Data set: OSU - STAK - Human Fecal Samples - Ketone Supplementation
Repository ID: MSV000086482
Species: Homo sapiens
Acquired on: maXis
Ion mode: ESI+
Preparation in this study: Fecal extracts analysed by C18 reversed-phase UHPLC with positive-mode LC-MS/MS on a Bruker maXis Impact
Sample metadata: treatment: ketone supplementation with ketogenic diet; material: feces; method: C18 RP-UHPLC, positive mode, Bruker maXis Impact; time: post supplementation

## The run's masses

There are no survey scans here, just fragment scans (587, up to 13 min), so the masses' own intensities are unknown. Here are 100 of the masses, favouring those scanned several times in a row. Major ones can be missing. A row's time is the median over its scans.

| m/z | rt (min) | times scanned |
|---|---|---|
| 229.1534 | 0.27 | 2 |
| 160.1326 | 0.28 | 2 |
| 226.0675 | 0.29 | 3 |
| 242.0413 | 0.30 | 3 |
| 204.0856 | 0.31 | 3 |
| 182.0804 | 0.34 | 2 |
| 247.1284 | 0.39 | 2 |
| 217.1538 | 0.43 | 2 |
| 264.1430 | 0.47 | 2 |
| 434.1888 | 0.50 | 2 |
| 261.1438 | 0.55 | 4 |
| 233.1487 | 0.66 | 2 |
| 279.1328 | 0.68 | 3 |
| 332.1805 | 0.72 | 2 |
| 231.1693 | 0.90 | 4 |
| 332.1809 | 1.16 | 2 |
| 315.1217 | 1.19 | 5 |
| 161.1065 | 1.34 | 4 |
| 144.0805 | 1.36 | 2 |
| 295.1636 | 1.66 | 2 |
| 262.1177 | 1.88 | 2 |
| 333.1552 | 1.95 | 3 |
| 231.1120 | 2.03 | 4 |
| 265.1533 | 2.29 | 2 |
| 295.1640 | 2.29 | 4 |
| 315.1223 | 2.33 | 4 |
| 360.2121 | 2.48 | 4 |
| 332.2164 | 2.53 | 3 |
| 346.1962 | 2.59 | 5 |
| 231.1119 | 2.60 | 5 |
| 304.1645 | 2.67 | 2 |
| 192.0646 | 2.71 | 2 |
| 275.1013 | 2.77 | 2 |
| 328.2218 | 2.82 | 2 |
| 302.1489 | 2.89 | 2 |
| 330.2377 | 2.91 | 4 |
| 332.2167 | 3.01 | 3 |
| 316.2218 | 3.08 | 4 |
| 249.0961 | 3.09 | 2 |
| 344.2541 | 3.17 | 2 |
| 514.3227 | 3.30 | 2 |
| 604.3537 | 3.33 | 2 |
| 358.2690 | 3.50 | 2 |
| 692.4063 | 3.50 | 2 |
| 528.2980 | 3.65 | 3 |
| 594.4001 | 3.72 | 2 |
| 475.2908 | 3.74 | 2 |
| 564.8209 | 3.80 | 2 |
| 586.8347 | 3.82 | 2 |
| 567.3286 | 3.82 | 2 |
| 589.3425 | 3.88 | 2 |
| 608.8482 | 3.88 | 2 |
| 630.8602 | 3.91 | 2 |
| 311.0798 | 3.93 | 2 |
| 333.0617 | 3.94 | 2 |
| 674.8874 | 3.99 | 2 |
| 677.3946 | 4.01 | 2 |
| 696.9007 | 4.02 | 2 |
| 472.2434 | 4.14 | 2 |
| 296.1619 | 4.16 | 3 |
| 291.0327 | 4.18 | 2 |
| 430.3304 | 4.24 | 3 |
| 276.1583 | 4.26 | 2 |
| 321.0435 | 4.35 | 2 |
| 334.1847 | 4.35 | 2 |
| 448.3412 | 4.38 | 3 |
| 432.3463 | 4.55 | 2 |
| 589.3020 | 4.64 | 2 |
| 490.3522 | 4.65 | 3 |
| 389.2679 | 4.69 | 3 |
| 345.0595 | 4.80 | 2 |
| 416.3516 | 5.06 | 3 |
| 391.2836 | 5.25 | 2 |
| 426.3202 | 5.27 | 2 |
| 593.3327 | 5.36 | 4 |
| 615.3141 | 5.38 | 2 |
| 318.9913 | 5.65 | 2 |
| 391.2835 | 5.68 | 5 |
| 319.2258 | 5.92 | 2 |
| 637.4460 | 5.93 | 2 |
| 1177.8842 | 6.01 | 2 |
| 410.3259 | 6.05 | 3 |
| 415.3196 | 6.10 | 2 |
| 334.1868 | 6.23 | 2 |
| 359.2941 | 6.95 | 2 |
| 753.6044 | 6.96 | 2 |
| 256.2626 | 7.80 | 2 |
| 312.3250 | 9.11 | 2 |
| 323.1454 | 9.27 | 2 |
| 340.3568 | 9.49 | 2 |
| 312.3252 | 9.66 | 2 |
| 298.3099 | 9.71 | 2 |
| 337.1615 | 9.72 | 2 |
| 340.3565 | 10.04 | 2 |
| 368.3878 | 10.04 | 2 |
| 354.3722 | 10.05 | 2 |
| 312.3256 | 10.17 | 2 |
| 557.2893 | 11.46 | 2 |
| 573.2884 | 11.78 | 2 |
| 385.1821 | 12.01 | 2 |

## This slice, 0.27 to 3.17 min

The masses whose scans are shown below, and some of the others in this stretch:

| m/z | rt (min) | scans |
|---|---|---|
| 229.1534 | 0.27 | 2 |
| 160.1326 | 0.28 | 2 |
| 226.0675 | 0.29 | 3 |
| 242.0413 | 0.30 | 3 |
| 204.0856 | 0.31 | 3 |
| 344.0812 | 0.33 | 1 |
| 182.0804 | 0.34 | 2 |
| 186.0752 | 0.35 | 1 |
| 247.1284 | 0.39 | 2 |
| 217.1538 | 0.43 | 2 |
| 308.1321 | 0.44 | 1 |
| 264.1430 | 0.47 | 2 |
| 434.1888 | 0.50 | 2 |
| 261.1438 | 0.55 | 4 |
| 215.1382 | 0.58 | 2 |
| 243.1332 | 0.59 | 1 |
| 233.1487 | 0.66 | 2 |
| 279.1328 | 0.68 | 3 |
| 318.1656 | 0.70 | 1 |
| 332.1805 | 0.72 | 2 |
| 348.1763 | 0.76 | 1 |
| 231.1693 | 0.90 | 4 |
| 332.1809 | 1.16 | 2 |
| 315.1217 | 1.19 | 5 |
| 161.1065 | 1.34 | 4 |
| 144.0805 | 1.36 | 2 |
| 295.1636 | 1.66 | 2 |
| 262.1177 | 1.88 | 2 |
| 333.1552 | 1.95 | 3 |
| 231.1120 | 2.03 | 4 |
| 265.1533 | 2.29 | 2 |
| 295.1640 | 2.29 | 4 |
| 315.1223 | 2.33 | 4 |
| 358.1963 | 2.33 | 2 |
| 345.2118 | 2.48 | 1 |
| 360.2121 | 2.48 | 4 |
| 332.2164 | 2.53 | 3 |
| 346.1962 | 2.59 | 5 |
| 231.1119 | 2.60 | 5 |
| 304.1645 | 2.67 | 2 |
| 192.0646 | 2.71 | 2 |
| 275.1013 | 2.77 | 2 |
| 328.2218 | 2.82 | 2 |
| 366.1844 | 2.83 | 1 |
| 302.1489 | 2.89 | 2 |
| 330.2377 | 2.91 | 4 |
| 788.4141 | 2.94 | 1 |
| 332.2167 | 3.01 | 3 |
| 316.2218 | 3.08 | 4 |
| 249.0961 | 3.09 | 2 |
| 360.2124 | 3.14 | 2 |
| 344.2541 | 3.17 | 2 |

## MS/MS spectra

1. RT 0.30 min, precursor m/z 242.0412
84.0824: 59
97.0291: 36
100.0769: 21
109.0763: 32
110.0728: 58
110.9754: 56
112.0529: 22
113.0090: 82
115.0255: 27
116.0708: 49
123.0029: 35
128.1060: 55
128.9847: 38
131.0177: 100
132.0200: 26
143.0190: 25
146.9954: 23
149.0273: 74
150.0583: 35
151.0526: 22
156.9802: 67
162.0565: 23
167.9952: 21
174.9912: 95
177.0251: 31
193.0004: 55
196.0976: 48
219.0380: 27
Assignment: Tentative composition C8H13KNO5+. Another ion of the same compound would help confirm this. Some main peaks are unassigned, so the spectrum may be mixed.

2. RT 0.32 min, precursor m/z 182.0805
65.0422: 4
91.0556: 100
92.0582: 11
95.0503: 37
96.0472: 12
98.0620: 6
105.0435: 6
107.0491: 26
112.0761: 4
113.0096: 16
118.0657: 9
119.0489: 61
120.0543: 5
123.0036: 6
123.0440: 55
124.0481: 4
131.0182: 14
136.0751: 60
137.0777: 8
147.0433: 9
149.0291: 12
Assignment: Composition C9H12NO3+; not identified further. This scan alone may not settle the call.

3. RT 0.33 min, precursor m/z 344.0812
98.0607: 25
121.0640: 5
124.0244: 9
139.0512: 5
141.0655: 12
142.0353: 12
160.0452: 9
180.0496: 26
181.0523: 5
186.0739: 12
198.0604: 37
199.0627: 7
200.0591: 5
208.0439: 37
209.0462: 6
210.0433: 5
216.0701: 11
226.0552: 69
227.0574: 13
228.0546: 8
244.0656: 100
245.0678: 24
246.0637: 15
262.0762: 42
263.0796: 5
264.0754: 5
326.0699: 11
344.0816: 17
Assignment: Fragments with one fitting formula: 141.0655 C6H9N2O2+, 98.0607 C5H8NO+. No confident formula. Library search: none.

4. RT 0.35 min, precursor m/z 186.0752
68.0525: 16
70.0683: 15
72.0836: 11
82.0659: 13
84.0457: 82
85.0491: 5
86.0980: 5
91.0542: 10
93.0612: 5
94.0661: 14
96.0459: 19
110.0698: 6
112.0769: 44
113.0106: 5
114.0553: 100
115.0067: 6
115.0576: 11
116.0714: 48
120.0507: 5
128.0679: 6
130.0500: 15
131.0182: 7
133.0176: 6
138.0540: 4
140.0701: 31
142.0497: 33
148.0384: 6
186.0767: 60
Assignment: C8H12NO4+; most likely C8H11NO4 as [M+H]+. No structure assigned.
Assigned peaks: 186.0767 = C8H12NO4+ precursor; 142.0497 = C6H8NO3+ (C2H4O lost); 140.0701 = C7H10NO2+ (CH2O2 lost); 138.0540 = C7H8NO2+ (CH4O2 lost); 130.0500 = C5H8NO3+ (C3H4O lost); 116.0714 = C5H10NO2+ (C3H2O2 lost); 114.0553 = C5H8NO2+ (C3H4O2 lost); 91.0542 = C7H7+ (CH5NO4 lost); 82.0659 = C5H8N+

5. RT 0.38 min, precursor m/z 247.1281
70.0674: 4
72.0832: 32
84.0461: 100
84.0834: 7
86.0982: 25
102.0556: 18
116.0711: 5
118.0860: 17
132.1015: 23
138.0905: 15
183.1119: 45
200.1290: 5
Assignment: Composition C10H19N2O5+; not identified further. This scan alone may not settle the call. Some main peaks are unassigned, so the spectrum may be mixed.

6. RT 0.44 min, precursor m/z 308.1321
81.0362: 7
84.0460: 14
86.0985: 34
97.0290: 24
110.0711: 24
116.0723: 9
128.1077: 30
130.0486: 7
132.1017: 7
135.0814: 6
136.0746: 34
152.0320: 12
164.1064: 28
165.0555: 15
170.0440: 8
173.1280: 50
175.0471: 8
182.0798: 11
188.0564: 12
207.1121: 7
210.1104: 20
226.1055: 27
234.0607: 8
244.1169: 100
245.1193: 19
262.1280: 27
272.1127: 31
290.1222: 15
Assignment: Composition C12H22NO8+; not identified further. This scan alone may not settle the call.
Assigned peaks: 290.1222 = C12H20NO7+ (H2O lost); 272.1127 = C12H18NO6+ (2 H2O lost); 262.1280 = C11H20NO6+ (CH2O2 lost); 244.1169 = C11H18NO5+ (CH2O2 + H2O lost); 234.0607 = C8H12NO7+ (C4H10O lost); 164.1064 = C10H14NO+; 136.0746 = C8H10NO+; 132.1017 = C6H14NO2+; 128.1077 = C7H14NO+; 97.0290 = C5H5O2+

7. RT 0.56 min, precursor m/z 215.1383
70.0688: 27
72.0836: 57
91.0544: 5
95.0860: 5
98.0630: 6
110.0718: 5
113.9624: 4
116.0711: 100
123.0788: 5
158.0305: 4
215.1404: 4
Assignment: C10H19N2O3+; most likely C10H18N2O3 as [M+H]+. No structure assigned. This scan alone may not settle the call.
Assigned peaks: 215.1404 = C10H19N2O3+ precursor; 116.0711 = C5H10NO2+ (C5H9NO lost); 95.0860 = C7H11+; 91.0544 = C7H7+

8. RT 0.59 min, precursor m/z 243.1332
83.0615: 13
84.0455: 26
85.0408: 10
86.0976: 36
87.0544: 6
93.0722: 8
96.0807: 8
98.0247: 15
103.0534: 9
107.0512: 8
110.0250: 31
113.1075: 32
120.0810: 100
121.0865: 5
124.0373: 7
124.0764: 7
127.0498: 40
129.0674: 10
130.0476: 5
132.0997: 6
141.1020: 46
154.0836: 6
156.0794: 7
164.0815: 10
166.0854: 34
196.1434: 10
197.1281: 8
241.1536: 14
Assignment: C11H19N2O4+; most likely C11H18N2O4 as [M+H]+. No structure assigned. This scan alone may not settle the call.
Assigned peaks: 197.1281 = C10H17N2O2+ (CH2O2 lost); 166.0854 = C9H12NO2+ (C2H7NO2 lost); 141.1020 = C7H13N2O+; 127.0498 = C5H7N2O2+; 124.0764 = C7H10NO+; 120.0810 = C8H10N+; 113.1075 = C6H13N2+; 103.0534 = C8H7+; 96.0807 = C6H10N+; 87.0544 = C3H7N2O+

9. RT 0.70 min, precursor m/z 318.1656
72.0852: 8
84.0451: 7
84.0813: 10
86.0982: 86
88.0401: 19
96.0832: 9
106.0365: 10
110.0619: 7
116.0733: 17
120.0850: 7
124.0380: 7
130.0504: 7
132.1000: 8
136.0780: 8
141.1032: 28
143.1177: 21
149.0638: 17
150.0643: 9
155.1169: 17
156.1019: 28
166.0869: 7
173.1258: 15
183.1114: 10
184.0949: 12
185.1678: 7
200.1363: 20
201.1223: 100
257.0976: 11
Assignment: C13H24N3O6+; most likely C13H23N3O6 as [M+H]+. No structure assigned.

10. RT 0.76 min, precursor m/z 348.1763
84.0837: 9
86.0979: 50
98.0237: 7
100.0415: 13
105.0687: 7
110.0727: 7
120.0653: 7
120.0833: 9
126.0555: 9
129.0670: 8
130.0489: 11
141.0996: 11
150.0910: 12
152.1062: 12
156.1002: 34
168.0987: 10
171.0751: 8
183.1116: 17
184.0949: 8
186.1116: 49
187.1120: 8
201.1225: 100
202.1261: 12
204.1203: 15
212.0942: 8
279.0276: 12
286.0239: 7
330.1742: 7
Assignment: C14H26N3O7+; most likely C14H25N3O7 as [M+H]+. No structure assigned. This scan alone may not settle the call.
Assigned peaks: 201.1225 = C9H17N2O3+; 186.1116 = C9H16NO3+; 183.1116 = C9H15N2O2+; 152.1062 = C9H14NO+; 150.0910 = C9H12NO+; 130.0489 = C5H8NO3+; 126.0555 = C6H8NO2+; 120.0653 = C4H10NO3+; 98.0237 = C4H4NO2+

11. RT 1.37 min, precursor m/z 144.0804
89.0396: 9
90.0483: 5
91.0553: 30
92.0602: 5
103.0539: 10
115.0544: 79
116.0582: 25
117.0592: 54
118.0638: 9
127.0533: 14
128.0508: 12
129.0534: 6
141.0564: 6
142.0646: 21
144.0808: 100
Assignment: Composition C10H10N+; not identified further. Another ion of the same compound would help confirm this.

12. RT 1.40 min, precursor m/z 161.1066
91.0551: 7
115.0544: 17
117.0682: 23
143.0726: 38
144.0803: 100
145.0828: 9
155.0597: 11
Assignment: [M+H]+ of C10H12N2, probably Tryptamine, NCCc1c[nH]c2ccccc12. Class: Indoles and derivatives.
Assigned peaks: 144.0803 = C10H10N+ (NH3 lost); 143.0726 = C10H9N+•; 115.0544 = C9H7+ (CH6N2 lost)
Candidates for C10H12N2 [M+H]+, with the chance of each: 83% Tryptamine, NCCc1c[nH]c2ccccc12; 17% none of these

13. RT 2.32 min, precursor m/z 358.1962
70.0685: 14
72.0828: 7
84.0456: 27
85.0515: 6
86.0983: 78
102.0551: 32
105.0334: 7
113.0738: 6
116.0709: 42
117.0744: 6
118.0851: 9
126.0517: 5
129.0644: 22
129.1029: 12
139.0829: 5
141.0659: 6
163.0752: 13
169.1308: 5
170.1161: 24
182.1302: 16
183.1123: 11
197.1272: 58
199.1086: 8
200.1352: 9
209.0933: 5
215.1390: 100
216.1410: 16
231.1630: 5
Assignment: Fragments with one fitting formula: 141.0659 C6H9N2O2+, 129.1029 C6H13N2O+, 116.0709 C5H10NO2+, 102.0551 C4H8NO2+. No confident formula. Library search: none.

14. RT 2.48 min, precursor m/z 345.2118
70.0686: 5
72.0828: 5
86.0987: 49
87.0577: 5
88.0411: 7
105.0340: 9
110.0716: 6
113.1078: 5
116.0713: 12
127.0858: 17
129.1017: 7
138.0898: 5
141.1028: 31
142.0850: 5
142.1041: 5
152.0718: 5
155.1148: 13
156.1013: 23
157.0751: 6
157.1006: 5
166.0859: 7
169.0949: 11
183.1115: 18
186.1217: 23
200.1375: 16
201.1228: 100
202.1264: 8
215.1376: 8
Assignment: [M+H]+ of C15H28N4O5; a weak lead is Leu-Asn-Val, CC(C)CC(N)C(=O)NC(CC(N)=O)C(=O)NC(C(=O)O)C(C)C or something close to it.
Assigned peaks: 201.1228 = C9H17N2O3+; 166.0859 = C9H12NO2+; 157.1006 = C12H13+; 157.0751 = C10H9N2+; 156.1013 = C8H14NO2+; 141.1028 = C7H13N2O+; 129.1017 = C6H13N2O+; 127.0858 = C6H11N2O+; 116.0713 = C5H10NO2+; 113.1078 = C6H13N2+; 110.0716 = C5H8N3+; 105.0340 = C7H5O+

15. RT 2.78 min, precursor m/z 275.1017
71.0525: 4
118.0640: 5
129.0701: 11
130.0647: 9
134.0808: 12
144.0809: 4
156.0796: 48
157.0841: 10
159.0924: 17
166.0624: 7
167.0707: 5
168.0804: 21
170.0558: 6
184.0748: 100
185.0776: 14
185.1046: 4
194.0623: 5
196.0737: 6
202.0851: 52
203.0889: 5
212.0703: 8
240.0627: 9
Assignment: Fragments with one fitting formula: 167.0707 C9H11O3+, 134.0808 C5H12NO3+, 130.0647 C9H8N+, 129.0701 C10H9+. No confident formula. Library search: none.

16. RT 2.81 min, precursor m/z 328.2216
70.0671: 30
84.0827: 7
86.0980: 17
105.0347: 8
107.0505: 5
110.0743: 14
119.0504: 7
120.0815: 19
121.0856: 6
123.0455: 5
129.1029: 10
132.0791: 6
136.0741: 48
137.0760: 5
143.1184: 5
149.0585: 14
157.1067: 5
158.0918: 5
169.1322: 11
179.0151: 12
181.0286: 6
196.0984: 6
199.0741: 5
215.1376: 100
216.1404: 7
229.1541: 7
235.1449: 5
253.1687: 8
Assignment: Composition C16H30N3O4+; not identified further. This scan alone may not settle the call.

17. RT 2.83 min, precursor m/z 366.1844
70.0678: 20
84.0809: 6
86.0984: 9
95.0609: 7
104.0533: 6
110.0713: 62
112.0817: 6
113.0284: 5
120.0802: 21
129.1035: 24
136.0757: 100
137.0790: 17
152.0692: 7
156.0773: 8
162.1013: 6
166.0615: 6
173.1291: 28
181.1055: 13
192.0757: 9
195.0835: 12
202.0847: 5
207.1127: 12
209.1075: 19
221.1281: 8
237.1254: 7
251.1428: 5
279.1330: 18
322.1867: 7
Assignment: Fragments with one fitting formula: 136.0757 C8H10NO+, 120.0802 C8H10N+, 95.0609 C5H7N2+, 84.0809 C5H10N+. Commonly read as 136.0757 (tyrosine immonium), 120.0802 (phenylalanine immonium), though other structures fit. No confident formula. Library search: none.

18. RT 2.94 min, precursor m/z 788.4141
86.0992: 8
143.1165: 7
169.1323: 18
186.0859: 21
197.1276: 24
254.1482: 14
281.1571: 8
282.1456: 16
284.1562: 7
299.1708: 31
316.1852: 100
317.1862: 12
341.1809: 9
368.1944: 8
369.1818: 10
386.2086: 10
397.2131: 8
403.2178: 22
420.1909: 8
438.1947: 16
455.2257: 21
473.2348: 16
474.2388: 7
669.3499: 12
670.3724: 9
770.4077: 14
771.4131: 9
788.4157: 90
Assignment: Tentative composition C33H58N9O13+.
Assigned peaks: 788.4157 = C33H58N9O13+ precursor; 670.3724 = C25H52N9O12+; 669.3499 = C26H51N7O13+•; 368.1944 = C17H22N9O+; 281.1571 = C8H21N6O5+; 197.1276 = C10H17N2O2+

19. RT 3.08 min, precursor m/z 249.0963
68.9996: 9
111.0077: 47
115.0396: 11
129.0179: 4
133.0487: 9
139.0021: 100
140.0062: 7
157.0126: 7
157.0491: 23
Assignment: C10H17O7+; most likely C10H16O7 as [M+H]+. No structure assigned. Some main peaks are unassigned, so the spectrum may be mixed.

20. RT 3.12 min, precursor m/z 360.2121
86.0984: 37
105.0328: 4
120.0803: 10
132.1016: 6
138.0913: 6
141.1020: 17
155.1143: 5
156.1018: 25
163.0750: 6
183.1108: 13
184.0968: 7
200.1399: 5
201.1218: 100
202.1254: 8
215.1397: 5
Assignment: Composition C16H30N3O6+; not identified further. This scan alone may not settle the call.

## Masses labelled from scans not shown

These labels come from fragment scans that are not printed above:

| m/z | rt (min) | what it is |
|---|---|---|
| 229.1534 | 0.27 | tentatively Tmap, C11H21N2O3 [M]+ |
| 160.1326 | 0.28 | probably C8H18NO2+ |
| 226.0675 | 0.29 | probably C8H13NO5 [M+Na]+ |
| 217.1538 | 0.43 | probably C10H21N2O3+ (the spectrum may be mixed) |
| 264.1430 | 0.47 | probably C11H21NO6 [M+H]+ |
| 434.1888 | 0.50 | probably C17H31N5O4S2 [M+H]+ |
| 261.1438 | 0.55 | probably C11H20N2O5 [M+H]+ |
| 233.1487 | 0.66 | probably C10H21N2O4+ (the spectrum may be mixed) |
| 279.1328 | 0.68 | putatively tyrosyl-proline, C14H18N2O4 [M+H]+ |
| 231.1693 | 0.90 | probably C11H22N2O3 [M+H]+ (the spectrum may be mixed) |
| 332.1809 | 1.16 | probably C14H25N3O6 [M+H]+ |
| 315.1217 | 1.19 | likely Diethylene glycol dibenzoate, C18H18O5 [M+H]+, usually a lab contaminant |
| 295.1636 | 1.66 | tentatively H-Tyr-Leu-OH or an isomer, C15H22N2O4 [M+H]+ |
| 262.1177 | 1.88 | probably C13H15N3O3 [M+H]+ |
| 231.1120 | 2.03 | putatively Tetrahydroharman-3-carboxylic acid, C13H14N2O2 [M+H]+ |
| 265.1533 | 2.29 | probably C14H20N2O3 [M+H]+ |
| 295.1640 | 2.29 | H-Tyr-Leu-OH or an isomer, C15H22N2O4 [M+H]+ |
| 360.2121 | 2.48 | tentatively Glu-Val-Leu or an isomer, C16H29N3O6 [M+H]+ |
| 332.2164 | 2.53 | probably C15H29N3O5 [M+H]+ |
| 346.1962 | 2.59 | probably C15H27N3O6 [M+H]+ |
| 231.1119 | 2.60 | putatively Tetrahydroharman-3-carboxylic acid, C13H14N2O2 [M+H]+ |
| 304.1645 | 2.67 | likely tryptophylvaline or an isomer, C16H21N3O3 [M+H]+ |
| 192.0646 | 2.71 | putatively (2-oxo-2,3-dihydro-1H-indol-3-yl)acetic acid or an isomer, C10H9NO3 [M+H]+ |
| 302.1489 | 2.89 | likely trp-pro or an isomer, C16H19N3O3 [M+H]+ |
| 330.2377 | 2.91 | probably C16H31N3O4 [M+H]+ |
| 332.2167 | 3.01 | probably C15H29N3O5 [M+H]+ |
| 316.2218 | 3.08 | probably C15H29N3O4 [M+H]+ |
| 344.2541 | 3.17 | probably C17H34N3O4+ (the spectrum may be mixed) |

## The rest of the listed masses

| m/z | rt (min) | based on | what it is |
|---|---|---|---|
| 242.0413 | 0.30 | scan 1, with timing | probably [M+K]+ of the molecule that gives 226.0675 (C8H13NO5) |
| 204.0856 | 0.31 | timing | probably [M+H]+ of the molecule that gives 226.0675 (C8H13NO5) |
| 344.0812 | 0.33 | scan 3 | not assigned |
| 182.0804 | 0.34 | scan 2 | probably C9H12NO3+ |
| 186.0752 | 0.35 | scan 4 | probably C8H11NO4 [M+H]+ |
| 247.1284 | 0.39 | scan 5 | probably C10H19N2O5+ (the spectrum may be mixed) |
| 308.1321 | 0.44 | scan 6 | probably C12H22NO8+ |
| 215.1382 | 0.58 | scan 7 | probably C10H18N2O3 [M+H]+ |
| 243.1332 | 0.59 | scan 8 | probably C11H18N2O4 [M+H]+ |
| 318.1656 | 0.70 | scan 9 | probably C13H23N3O6 [M+H]+ |
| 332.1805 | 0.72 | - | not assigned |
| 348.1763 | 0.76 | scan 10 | probably C14H25N3O7 [M+H]+ |
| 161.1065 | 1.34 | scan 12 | likely Tryptamine, C10H12N2 [M+H]+ |
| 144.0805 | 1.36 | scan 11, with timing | probably [M+H-NH3]+ of the molecule that gives 161.1065 (likely Tryptamine) |
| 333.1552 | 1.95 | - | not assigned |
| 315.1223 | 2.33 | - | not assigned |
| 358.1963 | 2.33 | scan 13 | not assigned |
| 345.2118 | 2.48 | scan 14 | tentatively Leu-Asn-Val or an isomer, C15H28N4O5 [M+H]+ |
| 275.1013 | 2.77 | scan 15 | not assigned |
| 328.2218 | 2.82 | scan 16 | probably C16H30N3O4+ |
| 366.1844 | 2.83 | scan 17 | not assigned |
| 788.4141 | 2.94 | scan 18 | tentatively C33H58N9O13+ |
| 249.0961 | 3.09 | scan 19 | probably C10H16O7 [M+H]+ (the spectrum may be mixed) |
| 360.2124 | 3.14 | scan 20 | probably C16H30N3O6+ |

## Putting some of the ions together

- At 0.29 min, 3 masses probably come from one molecule, C8H13NO5: 226.0675 [M+Na]+, 204.0856 [M+H]+ and 242.0413 [M+K]+.
- At 1.34 min, 2 masses probably come from one molecule, likely Tryptamine (C10H12N2): 161.1065 [M+H]+ and 144.0805 [M+H-NH3]+.